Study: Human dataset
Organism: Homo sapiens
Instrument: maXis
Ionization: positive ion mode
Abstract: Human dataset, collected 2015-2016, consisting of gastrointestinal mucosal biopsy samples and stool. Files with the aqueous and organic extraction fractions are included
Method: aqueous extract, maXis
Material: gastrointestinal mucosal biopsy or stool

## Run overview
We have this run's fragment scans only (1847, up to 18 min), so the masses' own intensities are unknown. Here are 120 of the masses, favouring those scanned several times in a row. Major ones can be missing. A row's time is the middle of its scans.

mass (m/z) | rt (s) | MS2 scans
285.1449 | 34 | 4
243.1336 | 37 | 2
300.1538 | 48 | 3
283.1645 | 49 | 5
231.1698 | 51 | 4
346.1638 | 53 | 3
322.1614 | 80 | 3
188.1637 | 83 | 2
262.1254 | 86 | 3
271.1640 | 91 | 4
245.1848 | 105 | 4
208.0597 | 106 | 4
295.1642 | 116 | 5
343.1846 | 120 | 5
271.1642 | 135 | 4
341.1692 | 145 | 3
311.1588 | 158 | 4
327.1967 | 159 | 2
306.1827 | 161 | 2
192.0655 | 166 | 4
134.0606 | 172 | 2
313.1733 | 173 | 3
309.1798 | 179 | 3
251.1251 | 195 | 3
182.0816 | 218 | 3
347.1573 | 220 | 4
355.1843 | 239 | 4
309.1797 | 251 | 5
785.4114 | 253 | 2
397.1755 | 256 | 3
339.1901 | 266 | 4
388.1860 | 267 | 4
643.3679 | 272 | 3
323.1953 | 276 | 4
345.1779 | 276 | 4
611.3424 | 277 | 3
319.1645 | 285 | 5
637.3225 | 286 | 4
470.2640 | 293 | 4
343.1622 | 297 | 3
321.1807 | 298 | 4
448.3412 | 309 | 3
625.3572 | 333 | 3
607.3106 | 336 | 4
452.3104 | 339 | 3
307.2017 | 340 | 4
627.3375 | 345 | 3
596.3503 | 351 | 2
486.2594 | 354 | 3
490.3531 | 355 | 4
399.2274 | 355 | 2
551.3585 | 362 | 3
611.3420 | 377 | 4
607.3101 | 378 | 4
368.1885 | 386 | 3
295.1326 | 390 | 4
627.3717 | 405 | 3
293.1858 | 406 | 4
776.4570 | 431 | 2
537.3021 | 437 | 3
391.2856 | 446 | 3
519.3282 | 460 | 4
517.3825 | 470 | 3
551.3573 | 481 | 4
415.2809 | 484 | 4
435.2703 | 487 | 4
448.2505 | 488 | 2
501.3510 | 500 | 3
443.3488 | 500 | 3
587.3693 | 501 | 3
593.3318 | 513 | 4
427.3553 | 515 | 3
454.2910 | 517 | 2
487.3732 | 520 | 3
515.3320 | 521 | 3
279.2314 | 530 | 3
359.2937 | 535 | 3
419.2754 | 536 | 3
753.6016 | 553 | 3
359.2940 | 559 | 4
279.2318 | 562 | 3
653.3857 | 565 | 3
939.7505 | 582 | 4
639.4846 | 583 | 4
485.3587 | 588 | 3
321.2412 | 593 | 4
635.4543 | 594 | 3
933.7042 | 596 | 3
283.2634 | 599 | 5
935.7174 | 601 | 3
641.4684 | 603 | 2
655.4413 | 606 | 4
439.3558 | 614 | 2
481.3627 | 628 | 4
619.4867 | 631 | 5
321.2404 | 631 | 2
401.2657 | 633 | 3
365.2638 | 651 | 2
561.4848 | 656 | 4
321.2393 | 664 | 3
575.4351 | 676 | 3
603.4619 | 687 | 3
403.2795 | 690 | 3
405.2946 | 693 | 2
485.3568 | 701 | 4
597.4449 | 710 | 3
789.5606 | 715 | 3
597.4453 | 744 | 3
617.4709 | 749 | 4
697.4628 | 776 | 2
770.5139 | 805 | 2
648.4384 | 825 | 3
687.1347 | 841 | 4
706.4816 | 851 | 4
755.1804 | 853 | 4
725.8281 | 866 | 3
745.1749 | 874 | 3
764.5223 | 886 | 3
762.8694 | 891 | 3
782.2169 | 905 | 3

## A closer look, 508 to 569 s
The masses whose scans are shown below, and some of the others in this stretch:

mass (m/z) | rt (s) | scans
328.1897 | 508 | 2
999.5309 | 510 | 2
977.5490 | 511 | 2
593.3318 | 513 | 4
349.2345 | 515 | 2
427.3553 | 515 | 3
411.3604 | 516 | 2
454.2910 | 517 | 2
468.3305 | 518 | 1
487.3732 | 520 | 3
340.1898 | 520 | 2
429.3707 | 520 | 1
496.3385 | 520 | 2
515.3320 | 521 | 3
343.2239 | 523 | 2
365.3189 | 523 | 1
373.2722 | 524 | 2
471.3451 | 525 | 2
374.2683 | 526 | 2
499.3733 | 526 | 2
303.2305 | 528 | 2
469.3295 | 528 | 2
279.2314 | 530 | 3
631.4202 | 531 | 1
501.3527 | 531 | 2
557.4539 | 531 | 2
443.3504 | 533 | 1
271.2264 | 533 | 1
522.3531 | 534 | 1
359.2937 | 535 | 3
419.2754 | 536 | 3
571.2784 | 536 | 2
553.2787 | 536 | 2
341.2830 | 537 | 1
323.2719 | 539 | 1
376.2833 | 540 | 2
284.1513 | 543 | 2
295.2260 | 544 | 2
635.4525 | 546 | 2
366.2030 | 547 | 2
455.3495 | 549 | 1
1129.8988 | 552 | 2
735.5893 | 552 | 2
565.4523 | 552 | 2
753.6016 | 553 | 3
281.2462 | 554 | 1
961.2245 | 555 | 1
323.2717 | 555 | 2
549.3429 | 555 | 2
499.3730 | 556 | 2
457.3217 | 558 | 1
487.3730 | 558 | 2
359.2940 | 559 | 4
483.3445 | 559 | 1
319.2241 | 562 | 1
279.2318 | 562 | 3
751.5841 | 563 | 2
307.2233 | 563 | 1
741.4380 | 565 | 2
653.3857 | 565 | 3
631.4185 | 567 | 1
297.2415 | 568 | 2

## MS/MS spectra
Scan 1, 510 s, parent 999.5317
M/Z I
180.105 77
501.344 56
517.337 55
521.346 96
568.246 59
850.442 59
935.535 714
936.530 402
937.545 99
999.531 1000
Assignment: Likely formula C51H76N8O9S ([M+Na]+, ion C51H76N8NaO9S+). (p = 0.75).
Annotated peaks:
999.531: C51H76N8NaO9S+ (precursor)
937.545: C51H74N6NaO9+ loss of H2N2S
180.105: C7H18NO2S+
Possible structures for C51H76N8O9S [M+Na]+ (probability):
CCC(C)C1N=C(O)C(Cc2ccccc2)N=C(O)C(CC(C)C)N=C(O)C2CCCN2C(=O)C(Cc2ccccc2)N=C(O)C(C(C)C)N=C(O)C(CC(C)C)N=C(O)C(CC[S+](C)[O-])N=C1O: 0.21
none of these: 0.79

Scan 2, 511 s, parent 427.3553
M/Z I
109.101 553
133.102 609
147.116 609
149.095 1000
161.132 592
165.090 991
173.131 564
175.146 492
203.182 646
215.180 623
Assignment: Best ion formula, uncertain: C29H47O2+. (p = 0.87).
Annotated peaks:
215.180: C16H23+
173.131: C13H17+
161.132: C12H17+
149.095: C10H13O+
133.102: C10H13+
109.101: C8H13+

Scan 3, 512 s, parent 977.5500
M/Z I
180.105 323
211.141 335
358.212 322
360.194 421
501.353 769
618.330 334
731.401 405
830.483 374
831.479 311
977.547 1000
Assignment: Comes out with scan 1, and together they fit one molecule, C51H76N8O9S, as [M+Na]+ there and [M+H]+ here. That would make the ion C51H77N8O9S+.
Annotated peaks:
977.547: C51H77N8O9S+ (precursor)
180.105: C7H18NO2S+
Possible structures for C51H76N8O9S [M+H]+ (probability):
CCC(C)C1N=C(O)C(Cc2ccccc2)N=C(O)C(CC(C)C)N=C(O)C2CCCN2C(=O)C(Cc2ccccc2)N=C(O)C(C(C)C)N=C(O)C(CC(C)C)N=C(O)C(CC[S+](C)[O-])N=C1O: 0.31
Cyclolinopeptide E, CCC(C)C1NC(=O)C(Cc2ccccc2)NC(=O)C(C(C)CC)NC(=O)C2CCCN2C(=O)C(Cc2ccccc2)NC(=O)C(C(C)C)NC(=O)C(C(C)CC)NC(=O)C(CC[S+](C)[O-])NC1=O: 0.08
none of these: 0.61

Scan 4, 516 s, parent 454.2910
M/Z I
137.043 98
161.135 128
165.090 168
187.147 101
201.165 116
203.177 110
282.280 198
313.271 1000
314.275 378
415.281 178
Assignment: LPE 16:0, C21H44NO7P, [M+H]+; lysophosphatidylethanolamine by its class-specific fragments.
Annotated peaks:
415.281: C19H44O7P+ loss of C2HN
282.280: C18H36NO+
201.165: C15H21+
187.147: C14H19+
165.090: C10H13O2+

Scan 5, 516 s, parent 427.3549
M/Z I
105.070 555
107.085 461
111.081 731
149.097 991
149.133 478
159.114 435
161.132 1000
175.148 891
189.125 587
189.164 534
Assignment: Ion formula C29H47O2+; adduct and structure open. (p = 1.00).
Annotated peaks:
189.164: C14H21+
175.148: C13H19+
161.132: C12H17+
149.133: C11H17+
149.097: C10H13O+
111.081: C7H11O+
107.085: C8H11+
105.070: C8H9+

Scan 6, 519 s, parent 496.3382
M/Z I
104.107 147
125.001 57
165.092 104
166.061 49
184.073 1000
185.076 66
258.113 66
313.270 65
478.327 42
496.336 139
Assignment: lysophosphatidylcholine; LPC 16:0; C24H50NO7P; [M+H]+. Branching and the place of the chain on the backbone are not determined.
Annotated peaks:
478.327: C24H49NO6P+ loss of H2O
184.073: C5H15NO4P+
165.092: C10H13O2+
125.001: C2H6O4P+
104.107: C5H14NO+

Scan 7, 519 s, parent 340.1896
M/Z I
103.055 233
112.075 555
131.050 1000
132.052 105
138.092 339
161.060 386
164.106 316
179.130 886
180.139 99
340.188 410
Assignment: Ion formula C21H26NO3+; adduct and structure open. (p = 0.99).
Annotated peaks:
340.188: C21H26NO3+ (precursor)
180.139: C11H18NO+
179.130: C11H17NO+•
164.106: C10H14NO+
161.060: C10H9O2+
138.092: C8H12NO+
131.050: C9H7O+
112.075: C6H10NO+
103.055: C8H7+

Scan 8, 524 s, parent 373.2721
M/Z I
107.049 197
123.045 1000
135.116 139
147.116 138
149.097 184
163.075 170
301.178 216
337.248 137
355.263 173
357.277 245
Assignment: Ion formula C24H37O3+; adduct and structure open. (p = 0.90).
Annotated peaks:
355.263: C24H35O2+ loss of H2O
163.075: C10H11O2+
149.097: C10H13O+
147.116: C11H15+
135.116: C10H15+
123.045: C7H7O2+
107.049: C7H7O+

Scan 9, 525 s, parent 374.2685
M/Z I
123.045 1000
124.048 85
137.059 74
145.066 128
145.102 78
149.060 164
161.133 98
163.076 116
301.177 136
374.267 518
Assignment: Ion formula C23H36NO3+; adduct and structure open. (p = 1.00).
Annotated peaks:
374.267: C23H36NO3+ (precursor)
163.076: C10H11O2+
161.133: C12H17+
149.060: C9H9O2+
145.102: C11H13+
137.059: C8H9O2+
123.045: C7H7O2+

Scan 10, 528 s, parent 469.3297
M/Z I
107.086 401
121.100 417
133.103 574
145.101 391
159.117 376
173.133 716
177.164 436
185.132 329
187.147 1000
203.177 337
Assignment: Ion formula C30H45O4+; adduct and structure open. (p = 0.93).
Annotated peaks:
187.147: C14H19+
185.132: C14H17+
177.164: C13H21+
173.133: C13H17+
159.117: C12H15+
145.101: C11H13+
121.100: C9H13+
107.086: C8H11+
Possible structures for C30H44O4 [M+H]+ (probability):
3,21-dioxoolean-18-en-28-oic acid, CC1(C)C=C2C3CCC4C5(C)CCC(=O)C(C)(C)C5CCC4(C)C3(C)CCC2(C(=O)O)CC1=O: 0.04
fatsicarpain C, CC1(C)CCC2(C(=O)O)CCC3(C)C(=C2C1)C=CC1C2(C)CCC(O)C(C)(C=O)C2CCC13C: 0.04
diketo leucolactone, CC1(C)CC(=O)C23CCC4(C)C5(C)CCC6C(C)(C)C(=O)CCC6(C)C5CCC4(OC2=O)C3C1: 0.04
CC1(C)CCC23C(=O)CC4(C)C5(C)CCC6C(C)(C)C(=O)CCC6(C)C5CCC4(OC2=O)C3C1: 0.03
CC1(C)CCC23CCC4(C)C(CCC5C6(C)CC(=O)C(=O)C(C)(C)C6CCC54C)C2C1OC3=O: 0.03
none of these: 0.82

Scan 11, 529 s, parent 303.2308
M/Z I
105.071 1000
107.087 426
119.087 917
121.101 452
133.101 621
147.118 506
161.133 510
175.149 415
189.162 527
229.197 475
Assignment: Ion formula C20H31O2+; adduct and structure open. (p = 1.00).
Annotated peaks:
175.149: C13H19+
161.133: C12H17+
147.118: C11H15+
133.101: C10H13+
121.101: C9H13+
119.087: C9H11+
105.071: C8H9+

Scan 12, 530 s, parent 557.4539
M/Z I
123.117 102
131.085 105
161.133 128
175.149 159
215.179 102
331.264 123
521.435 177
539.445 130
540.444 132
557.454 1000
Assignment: Best ion formula, uncertain: C36H61O4+. (p = 0.80).
Annotated peaks:
557.454: C36H61O4+ (precursor)
539.445: C36H59O3+ loss of H2O
521.435: C36H57O2+ loss of 2 H2O
331.264: C22H35O2+
215.179: C16H23+
175.149: C13H19+
161.133: C12H17+
131.085: C10H11+
123.117: C9H15+

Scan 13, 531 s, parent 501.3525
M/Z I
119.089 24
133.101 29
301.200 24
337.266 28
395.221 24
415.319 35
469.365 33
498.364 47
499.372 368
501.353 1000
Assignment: Best ion formula, uncertain: C29H50NaO5+. The call may need more than this one scan.

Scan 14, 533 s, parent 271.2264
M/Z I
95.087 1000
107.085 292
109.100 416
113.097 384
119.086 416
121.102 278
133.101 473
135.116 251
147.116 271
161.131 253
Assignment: Best ion formula, uncertain: C16H31O3+. (p = 0.80).
Annotated peaks:
147.116: C11H15+
135.116: C10H15+
133.101: C10H13+
121.102: C9H13+
119.086: C9H11+
113.097: C7H13O+
109.100: C8H13+
107.085: C8H11+
95.087: C7H11+

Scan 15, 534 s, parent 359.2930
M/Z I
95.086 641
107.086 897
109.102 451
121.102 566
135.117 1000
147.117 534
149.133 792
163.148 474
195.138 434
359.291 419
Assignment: Ion formula C24H39O2+; adduct and structure open. (p = 1.00).
Annotated peaks:
359.291: C24H39O2+ (precursor)
195.138: C12H19O2+
163.148: C12H19+
149.133: C11H17+
147.117: C11H15+
135.117: C10H15+
121.102: C9H13+
109.102: C8H13+
107.086: C8H11+
95.086: C7H11+

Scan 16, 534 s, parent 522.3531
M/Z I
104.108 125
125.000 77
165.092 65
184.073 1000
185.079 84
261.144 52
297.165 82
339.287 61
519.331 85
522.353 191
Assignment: LPC 18:1, C26H52NO7P, [M+H]+; lysophosphatidylcholine by its class-specific fragments.
Annotated peaks:
522.353: C26H53NO7P+ (precursor)
339.287: C21H39O3+
184.073: C5H15NO4P+
165.092: C10H13O2+
125.000: C2H6O4P+

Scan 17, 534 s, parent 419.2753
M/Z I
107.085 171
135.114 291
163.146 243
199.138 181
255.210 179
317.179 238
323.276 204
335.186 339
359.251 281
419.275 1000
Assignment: Best ion formula, uncertain: C23H40NaO5+. This scan alone may not settle the call.

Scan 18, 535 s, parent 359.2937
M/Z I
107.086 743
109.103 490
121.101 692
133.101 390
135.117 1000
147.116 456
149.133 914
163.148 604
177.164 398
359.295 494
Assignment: Ion formula C24H39O2+; adduct and structure open. (p = 1.00). Class: Steroids and steroid derivatives.
Annotated peaks:
359.295: C24H39O2+ (precursor)
177.164: C13H21+
163.148: C12H19+
149.133: C11H17+
147.116: C11H15+
135.117: C10H15+
133.101: C10H13+
121.101: C9H13+
107.086: C8H11+

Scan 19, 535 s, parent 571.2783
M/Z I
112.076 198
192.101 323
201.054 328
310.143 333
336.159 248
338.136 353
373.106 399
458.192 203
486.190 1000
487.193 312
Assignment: [M+H]+ of C34H38N2O6; a weak lead is O=C(C1C=CC(c2ccc3c(c2)OCO3)C(C=Cc2ccc3c(c2)OCO3)C1C(=O)N1CCCCC1)N1CCCCC1 or something close to it. (p = 0.51).
Annotated peaks:
486.190: C29H28NO6+ loss of C5H11N
373.106: C23H17O5+
336.159: C21H22NO3+
310.143: C19H20NO3+
201.054: C12H9O3+
192.101: C11H14NO2+
112.076: C6H10NO+
Possible structures for C34H38N2O6 [M+H]+ (probability):
O=C(C1C=CC(c2ccc3c(c2)OCO3)C(C=Cc2ccc3c(c2)OCO3)C1C(=O)N1CCCCC1)N1CCCCC1: 0.29
O=C(C1C=CC(c2ccc3c(c2)OCO3)C(C(=O)N2CCCCC2)C1C=Cc1ccc2c(c1)OCO2)N1CCCCC1: 0.13
Pipercyclobutanamide A(rel), O=C(C=CC1C(C=Cc2ccc3c(c2)OCO3)C(C(=O)N2CCCCC2)C1c1ccc2c(c1)OCO2)N1CCCCC1: 0.05
O=C(C=CC1C(c2ccc3c(c2)OCO3)C=CC(C(=O)N2CCCCC2)C1c1ccc2c(c1)OCO2)N1CCCCC1: 0.05
O=C(C1C(C=Cc2ccc3c(c2)OCO3)C(C=Cc2ccc3c(c2)OCO3)C1C(=O)N1CCCCC1)N1CCCCC1: 0.03
none of these: 0.45

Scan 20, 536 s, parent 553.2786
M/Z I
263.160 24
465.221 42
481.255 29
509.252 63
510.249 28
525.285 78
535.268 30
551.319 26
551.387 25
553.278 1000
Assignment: Mass differences fit H2O to 535.268, CO to 525.285. No formula scored well. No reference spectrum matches.

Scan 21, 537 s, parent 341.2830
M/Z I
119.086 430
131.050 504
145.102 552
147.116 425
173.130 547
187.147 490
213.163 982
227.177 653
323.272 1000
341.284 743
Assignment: Ion formula C24H37O+; adduct and structure open.

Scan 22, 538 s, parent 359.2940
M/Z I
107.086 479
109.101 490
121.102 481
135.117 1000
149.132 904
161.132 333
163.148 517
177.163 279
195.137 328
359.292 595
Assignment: Neutral formula C24H40O3 ([M+H-H2O]+); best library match Lithocholic acid, SMILES OC1CCC2(C)C(CCC3C2CCC2(C)C(C(C)CCC(=O)O)CCC32)C1.
Annotated peaks:
359.292: C24H39O2+ (precursor)
195.137: C12H19O2+
177.163: C13H21+
163.148: C12H19+
161.132: C12H17+
149.132: C11H17+
135.117: C10H15+
121.102: C9H13+
109.101: C8H13+
107.086: C8H11+

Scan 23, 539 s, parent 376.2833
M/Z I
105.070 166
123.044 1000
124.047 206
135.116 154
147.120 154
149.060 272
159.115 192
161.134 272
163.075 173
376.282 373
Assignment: Ion formula C23H38NO3+; adduct and structure open. (p = 0.93).
Annotated peaks:
376.282: C23H38NO3+ (precursor)
163.075: C10H11O2+
149.060: C9H9O2+
123.044: C7H7O2+
105.070: C8H9+

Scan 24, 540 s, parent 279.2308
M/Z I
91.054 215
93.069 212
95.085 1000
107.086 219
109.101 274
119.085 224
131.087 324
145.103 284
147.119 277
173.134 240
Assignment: Ion formula C18H31O2+; adduct and structure open.

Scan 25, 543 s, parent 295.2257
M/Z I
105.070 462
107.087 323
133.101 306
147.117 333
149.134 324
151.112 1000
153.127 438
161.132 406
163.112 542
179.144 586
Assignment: Likely formula C18H30O3 ([M+H]+, ion C18H31O3+). (p = 0.79).
Annotated peaks:
179.144: C12H19O+
163.112: C11H15O+
161.132: C12H17+
153.127: C10H17O+
151.112: C10H15O+
149.134: C11H17+
147.117: C11H15+
133.101: C10H13+
105.070: C8H9+

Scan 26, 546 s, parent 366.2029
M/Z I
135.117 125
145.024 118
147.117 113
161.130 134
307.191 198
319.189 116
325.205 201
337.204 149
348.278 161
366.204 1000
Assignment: Ion formula C21H29NNaO3+; adduct and structure open. This ion alone may not settle the call.

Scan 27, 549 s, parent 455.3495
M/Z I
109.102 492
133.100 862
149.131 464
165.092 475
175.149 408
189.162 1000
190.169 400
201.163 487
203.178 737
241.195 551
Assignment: Ion formula C30H47O3+; adduct and structure open. (p = 0.97). Class: Prenol lipids.
Annotated peaks:
241.195: C18H25+
203.178: C15H23+
201.163: C15H21+
189.162: C14H21+
175.149: C13H19+
165.092: C10H13O2+
149.131: C11H17+
133.100: C10H13+
109.102: C8H13+
Possible structures for C30H46O3 [M+H]+ (probability):
Betulonic acid, C=C(C)C1CCC2(C(=O)O)CCC3(C)C(CCC4C5(C)CCC(=O)C(C)(C)C5CCC43C)C12: 0.08
Sanguisorbigenin, CC1=C(C)C2C3=CCC4C5(C)CCC(O)C(C)(C)C5CCC4(C)C3(C)CCC2(C(=O)O)CC1: 0.05
Abruslactone A, CC12CC(OC1=O)C1(C)CCC3(C)C(=CCC4C5(C)CCC(O)C(C)(C)C5CCC43C)C1C2: 0.04
none of these: 0.83

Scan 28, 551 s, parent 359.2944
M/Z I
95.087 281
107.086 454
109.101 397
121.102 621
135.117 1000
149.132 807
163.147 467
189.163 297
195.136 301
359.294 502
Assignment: Ion formula C24H39O2+; adduct and structure open. (p = 1.00). Class: Steroids and steroid derivatives. May be an in-source fragment.
Annotated peaks:
359.294: C24H39O2+ (precursor)
189.163: C14H21+
163.147: C12H19+
149.132: C11H17+
135.117: C10H15+
121.102: C9H13+
109.101: C8H13+
107.086: C8H11+
95.087: C7H11+

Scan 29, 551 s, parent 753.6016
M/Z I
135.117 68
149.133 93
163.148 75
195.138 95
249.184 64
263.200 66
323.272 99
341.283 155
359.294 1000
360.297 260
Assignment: Ion formula C48H81O6+; adduct and structure open. (p = 1.00).
Annotated peaks:
359.294: C24H39O2+
341.283: C24H37O+
323.272: C24H35+
263.200: C17H27O2+
249.184: C16H25O2+
195.138: C12H19O2+
163.148: C12H19+
149.133: C11H17+
135.117: C10H15+

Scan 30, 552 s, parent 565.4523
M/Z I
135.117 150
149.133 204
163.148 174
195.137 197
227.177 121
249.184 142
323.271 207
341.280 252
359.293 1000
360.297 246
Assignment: By mass alone: 163.148 C12H19+, 149.133 C11H17+, 135.117 C10H15+. No formula scored well. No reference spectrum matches.

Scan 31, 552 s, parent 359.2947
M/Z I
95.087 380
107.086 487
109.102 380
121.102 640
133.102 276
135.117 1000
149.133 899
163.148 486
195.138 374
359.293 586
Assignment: Ion formula C24H39O2+; adduct and structure open. (p = 1.00). Class: Steroids and steroid derivatives. May be an in-source fragment.
Annotated peaks:
359.293: C24H39O2+ (precursor)
195.138: C12H19O2+
163.148: C12H19+
149.133: C11H17+
135.117: C10H15+
133.102: C10H13+
121.102: C9H13+
109.102: C8H13+
107.086: C8H11+
95.087: C7H11+

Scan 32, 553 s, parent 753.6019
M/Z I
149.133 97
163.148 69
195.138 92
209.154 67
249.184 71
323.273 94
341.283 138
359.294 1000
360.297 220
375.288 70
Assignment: Ion formula C48H81O6+; adduct and structure open. (p = 1.00).
Annotated peaks:
375.288: C24H39O3+
359.294: C24H39O2+
341.283: C24H37O+
323.273: C24H35+
249.184: C16H25O2+
209.154: C13H21O2+
195.138: C12H19O2+
163.148: C12H19+
149.133: C11H17+

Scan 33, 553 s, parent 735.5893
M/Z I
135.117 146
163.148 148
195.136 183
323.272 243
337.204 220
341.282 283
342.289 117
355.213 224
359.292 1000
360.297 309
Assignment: [M+H]+ of C48H78O5; a weak lead is CC(CCC(=O)OC1CCC2(C)C(CCC3C2CCC2(C)C(C(C)CCC(=O)O)CCC32)C1)C1CCC2C3CCC4CC(O)CCC4(C)C3CCC12C or something close to it. (p = 0.51).
Annotated peaks:
359.292: C24H39O2+
341.282: C24H37O+
323.272: C24H35+
163.148: C12H19+
135.117: C10H15+
Possible structures for C48H78O5 [M+H]+ (probability):
CC(CCC(=O)OC1CCC2(C)C(CCC3C2CCC2(C)C(C(C)CCC(=O)O)CCC32)C1)C1CCC2C3CCC4CC(O)CCC4(C)C3CCC12C: 0.25
CC(CCC(=O)OC(=O)CCC(C)C1CCC2C3CCC4CC(O)CCC4(C)C3CCC12C)C1CCC2C3CCC4CC(O)CCC4(C)C3CCC12C: 0.04
none of these: 0.71

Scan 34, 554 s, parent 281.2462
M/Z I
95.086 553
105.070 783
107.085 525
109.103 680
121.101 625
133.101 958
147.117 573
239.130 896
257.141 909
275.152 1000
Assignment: Ion formula C18H33O2+; adduct and structure open. Much of the strong signal is not assigned to this ion.

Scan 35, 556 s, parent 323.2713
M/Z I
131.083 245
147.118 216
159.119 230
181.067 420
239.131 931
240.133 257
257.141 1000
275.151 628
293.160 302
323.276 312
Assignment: Best ion formula, uncertain: C24H35+. This scan alone may not settle the call. Much of the strong signal is not assigned to this ion.

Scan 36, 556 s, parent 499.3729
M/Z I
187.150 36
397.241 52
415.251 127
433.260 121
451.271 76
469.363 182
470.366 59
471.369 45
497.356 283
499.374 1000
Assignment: Mass differences fit CH2O to 469.363. No formula scored well. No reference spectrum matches.

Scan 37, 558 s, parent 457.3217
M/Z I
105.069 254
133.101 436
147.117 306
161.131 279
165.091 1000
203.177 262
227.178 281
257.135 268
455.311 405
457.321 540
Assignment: By mass alone: 147.117 C11H15+, 133.101 C10H13+. No formula scored well. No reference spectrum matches.

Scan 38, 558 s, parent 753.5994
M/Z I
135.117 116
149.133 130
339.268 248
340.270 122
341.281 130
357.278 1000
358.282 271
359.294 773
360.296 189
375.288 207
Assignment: Best ion formula, uncertain: C48H81O6+. (p = 0.69).
Annotated peaks:
375.288: C24H39O3+
359.294: C24H39O2+
357.278: C24H37O2+
339.268: C24H35O+
149.133: C11H17+
135.117: C10H15+

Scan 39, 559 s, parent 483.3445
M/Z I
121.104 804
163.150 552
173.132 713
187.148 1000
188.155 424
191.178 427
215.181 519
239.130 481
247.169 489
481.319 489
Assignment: Ion formula C31H47O4+; adduct and structure open.

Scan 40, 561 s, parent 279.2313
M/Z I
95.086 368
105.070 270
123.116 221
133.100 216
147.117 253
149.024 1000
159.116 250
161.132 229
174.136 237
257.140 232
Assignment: Ion formula C18H31O2+; adduct and structure open. Much of the strong signal is not assigned to this ion.

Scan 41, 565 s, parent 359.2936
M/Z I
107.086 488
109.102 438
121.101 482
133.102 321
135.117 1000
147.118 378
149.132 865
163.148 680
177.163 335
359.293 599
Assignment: Ion formula C24H39O2+; adduct and structure open. (p = 1.00).
Annotated peaks:
359.293: C24H39O2+ (precursor)
177.163: C13H21+
163.148: C12H19+
149.132: C11H17+
147.118: C11H15+
135.117: C10H15+
133.102: C10H13+
121.101: C9H13+
109.102: C8H13+
107.086: C8H11+

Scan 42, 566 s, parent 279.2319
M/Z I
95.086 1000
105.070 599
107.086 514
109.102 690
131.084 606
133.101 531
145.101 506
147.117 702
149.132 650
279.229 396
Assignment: Ion formula C18H31O2+; adduct and structure open. (p = 1.00).
Annotated peaks:
279.229: C18H31O2+ (precursor)
149.132: C11H17+
147.117: C11H15+
145.101: C11H13+
133.101: C10H13+
109.102: C8H13+
107.086: C8H11+
105.070: C8H9+
95.086: C7H11+

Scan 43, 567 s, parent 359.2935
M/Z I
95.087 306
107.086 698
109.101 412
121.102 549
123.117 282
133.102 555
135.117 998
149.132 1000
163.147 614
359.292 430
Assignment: Ion formula C24H39O2+; adduct and structure open. (p = 1.00).
Annotated peaks:
359.292: C24H39O2+ (precursor)
163.147: C12H19+
149.132: C11H17+
135.117: C10H15+
133.102: C10H13+
123.117: C9H15+
121.102: C9H13+
109.101: C8H13+
107.086: C8H11+

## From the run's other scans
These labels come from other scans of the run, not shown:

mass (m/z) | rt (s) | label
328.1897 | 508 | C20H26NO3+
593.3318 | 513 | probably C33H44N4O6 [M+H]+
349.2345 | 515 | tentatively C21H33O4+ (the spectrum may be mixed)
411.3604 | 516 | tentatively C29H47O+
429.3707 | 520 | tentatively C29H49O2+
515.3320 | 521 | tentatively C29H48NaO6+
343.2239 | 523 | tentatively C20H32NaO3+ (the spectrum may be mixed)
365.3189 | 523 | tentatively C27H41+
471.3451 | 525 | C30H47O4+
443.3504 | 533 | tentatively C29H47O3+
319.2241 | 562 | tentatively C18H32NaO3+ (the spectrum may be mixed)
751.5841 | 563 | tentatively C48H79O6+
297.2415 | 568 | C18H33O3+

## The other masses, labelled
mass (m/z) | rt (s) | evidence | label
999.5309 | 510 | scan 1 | probably C51H76N8O9S [M+Na]+
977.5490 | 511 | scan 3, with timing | probably [M+H]+ of the molecule that gives 999.5309 (C51H76N8O9S)
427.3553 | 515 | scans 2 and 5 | tentatively C29H47O2+
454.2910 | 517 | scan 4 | LPE 16:0, C21H44NO7P [M+H]+
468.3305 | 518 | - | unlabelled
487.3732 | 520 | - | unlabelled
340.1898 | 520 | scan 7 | C21H26NO3+
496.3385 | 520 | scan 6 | LPC 16:0, C24H50NO7P [M+H]+
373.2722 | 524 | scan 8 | C24H37O3+
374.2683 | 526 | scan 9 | C23H36NO3+
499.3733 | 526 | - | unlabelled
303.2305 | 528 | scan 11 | C20H31O2+
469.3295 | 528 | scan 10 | C30H45O4+
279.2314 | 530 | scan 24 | probably C18H31O2+
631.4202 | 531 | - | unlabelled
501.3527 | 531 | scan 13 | tentatively C29H50NaO5+
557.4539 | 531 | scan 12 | tentatively C36H61O4+
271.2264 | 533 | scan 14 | tentatively C16H31O3+
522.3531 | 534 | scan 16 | LPC 18:1, C26H52NO7P [M+H]+
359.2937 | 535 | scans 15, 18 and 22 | putatively Lithocholic acid, C24H40O3 [M+H-H2O]+
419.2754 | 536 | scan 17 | tentatively C23H40NaO5+
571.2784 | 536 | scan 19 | tentatively O=C(C1C=CC(c2ccc3c(c2)OCO3)C(C=Cc2ccc3c(c2)OCO3)C1C(=O)N1CCCCC1)N1CCCCC1 or an isomer, C34H38N2O6 [M+H]+
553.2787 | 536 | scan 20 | unlabelled
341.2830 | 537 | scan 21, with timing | probably [M+H-2H2O]+ of the molecule that gives 359.2937 (putatively Lithocholic acid)
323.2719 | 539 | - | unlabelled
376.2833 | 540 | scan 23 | C23H38NO3+
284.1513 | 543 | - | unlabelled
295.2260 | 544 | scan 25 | probably C18H30O3 [M+H]+
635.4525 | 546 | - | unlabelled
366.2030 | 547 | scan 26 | probably C21H29NNaO3+
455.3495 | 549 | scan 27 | C30H47O3+
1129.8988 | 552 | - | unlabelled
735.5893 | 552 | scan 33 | tentatively CC(CCC(=O)OC1CCC2(C)C(CCC3C2CCC2(C)C(C(C)CCC(=O)O)CCC32)C1)C1CCC2C3CCC4CC(O)CCC4(C)C3CCC12C or an isomer, C48H78O5 [M+H]+
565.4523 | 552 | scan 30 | unlabelled
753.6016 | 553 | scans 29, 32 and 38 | C48H81O6+
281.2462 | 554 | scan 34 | probably C18H33O2+ (the spectrum may be mixed)
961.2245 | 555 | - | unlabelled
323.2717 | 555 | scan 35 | tentatively C24H35+ (the spectrum may be mixed)
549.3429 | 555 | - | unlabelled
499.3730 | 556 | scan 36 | unlabelled
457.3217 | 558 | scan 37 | unlabelled
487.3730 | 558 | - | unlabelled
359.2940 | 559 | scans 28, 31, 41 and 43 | C24H39O2+
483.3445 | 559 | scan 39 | probably C31H47O4+
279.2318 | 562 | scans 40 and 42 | probably C18H31O2+ (the spectrum may be mixed)
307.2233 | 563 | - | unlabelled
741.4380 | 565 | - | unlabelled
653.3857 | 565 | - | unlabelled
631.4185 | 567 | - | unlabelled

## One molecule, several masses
- At 510 s, 2 masses probably come from one molecule, C51H76N8O9S: 999.5309 [M+Na]+ and 977.5490 [M+H]+.
- At 535 s, 2 masses probably come from one molecule, putatively Lithocholic acid (C24H40O3): 359.2937 [M+H-H2O]+ and 341.2830 [M+H-2H2O]+.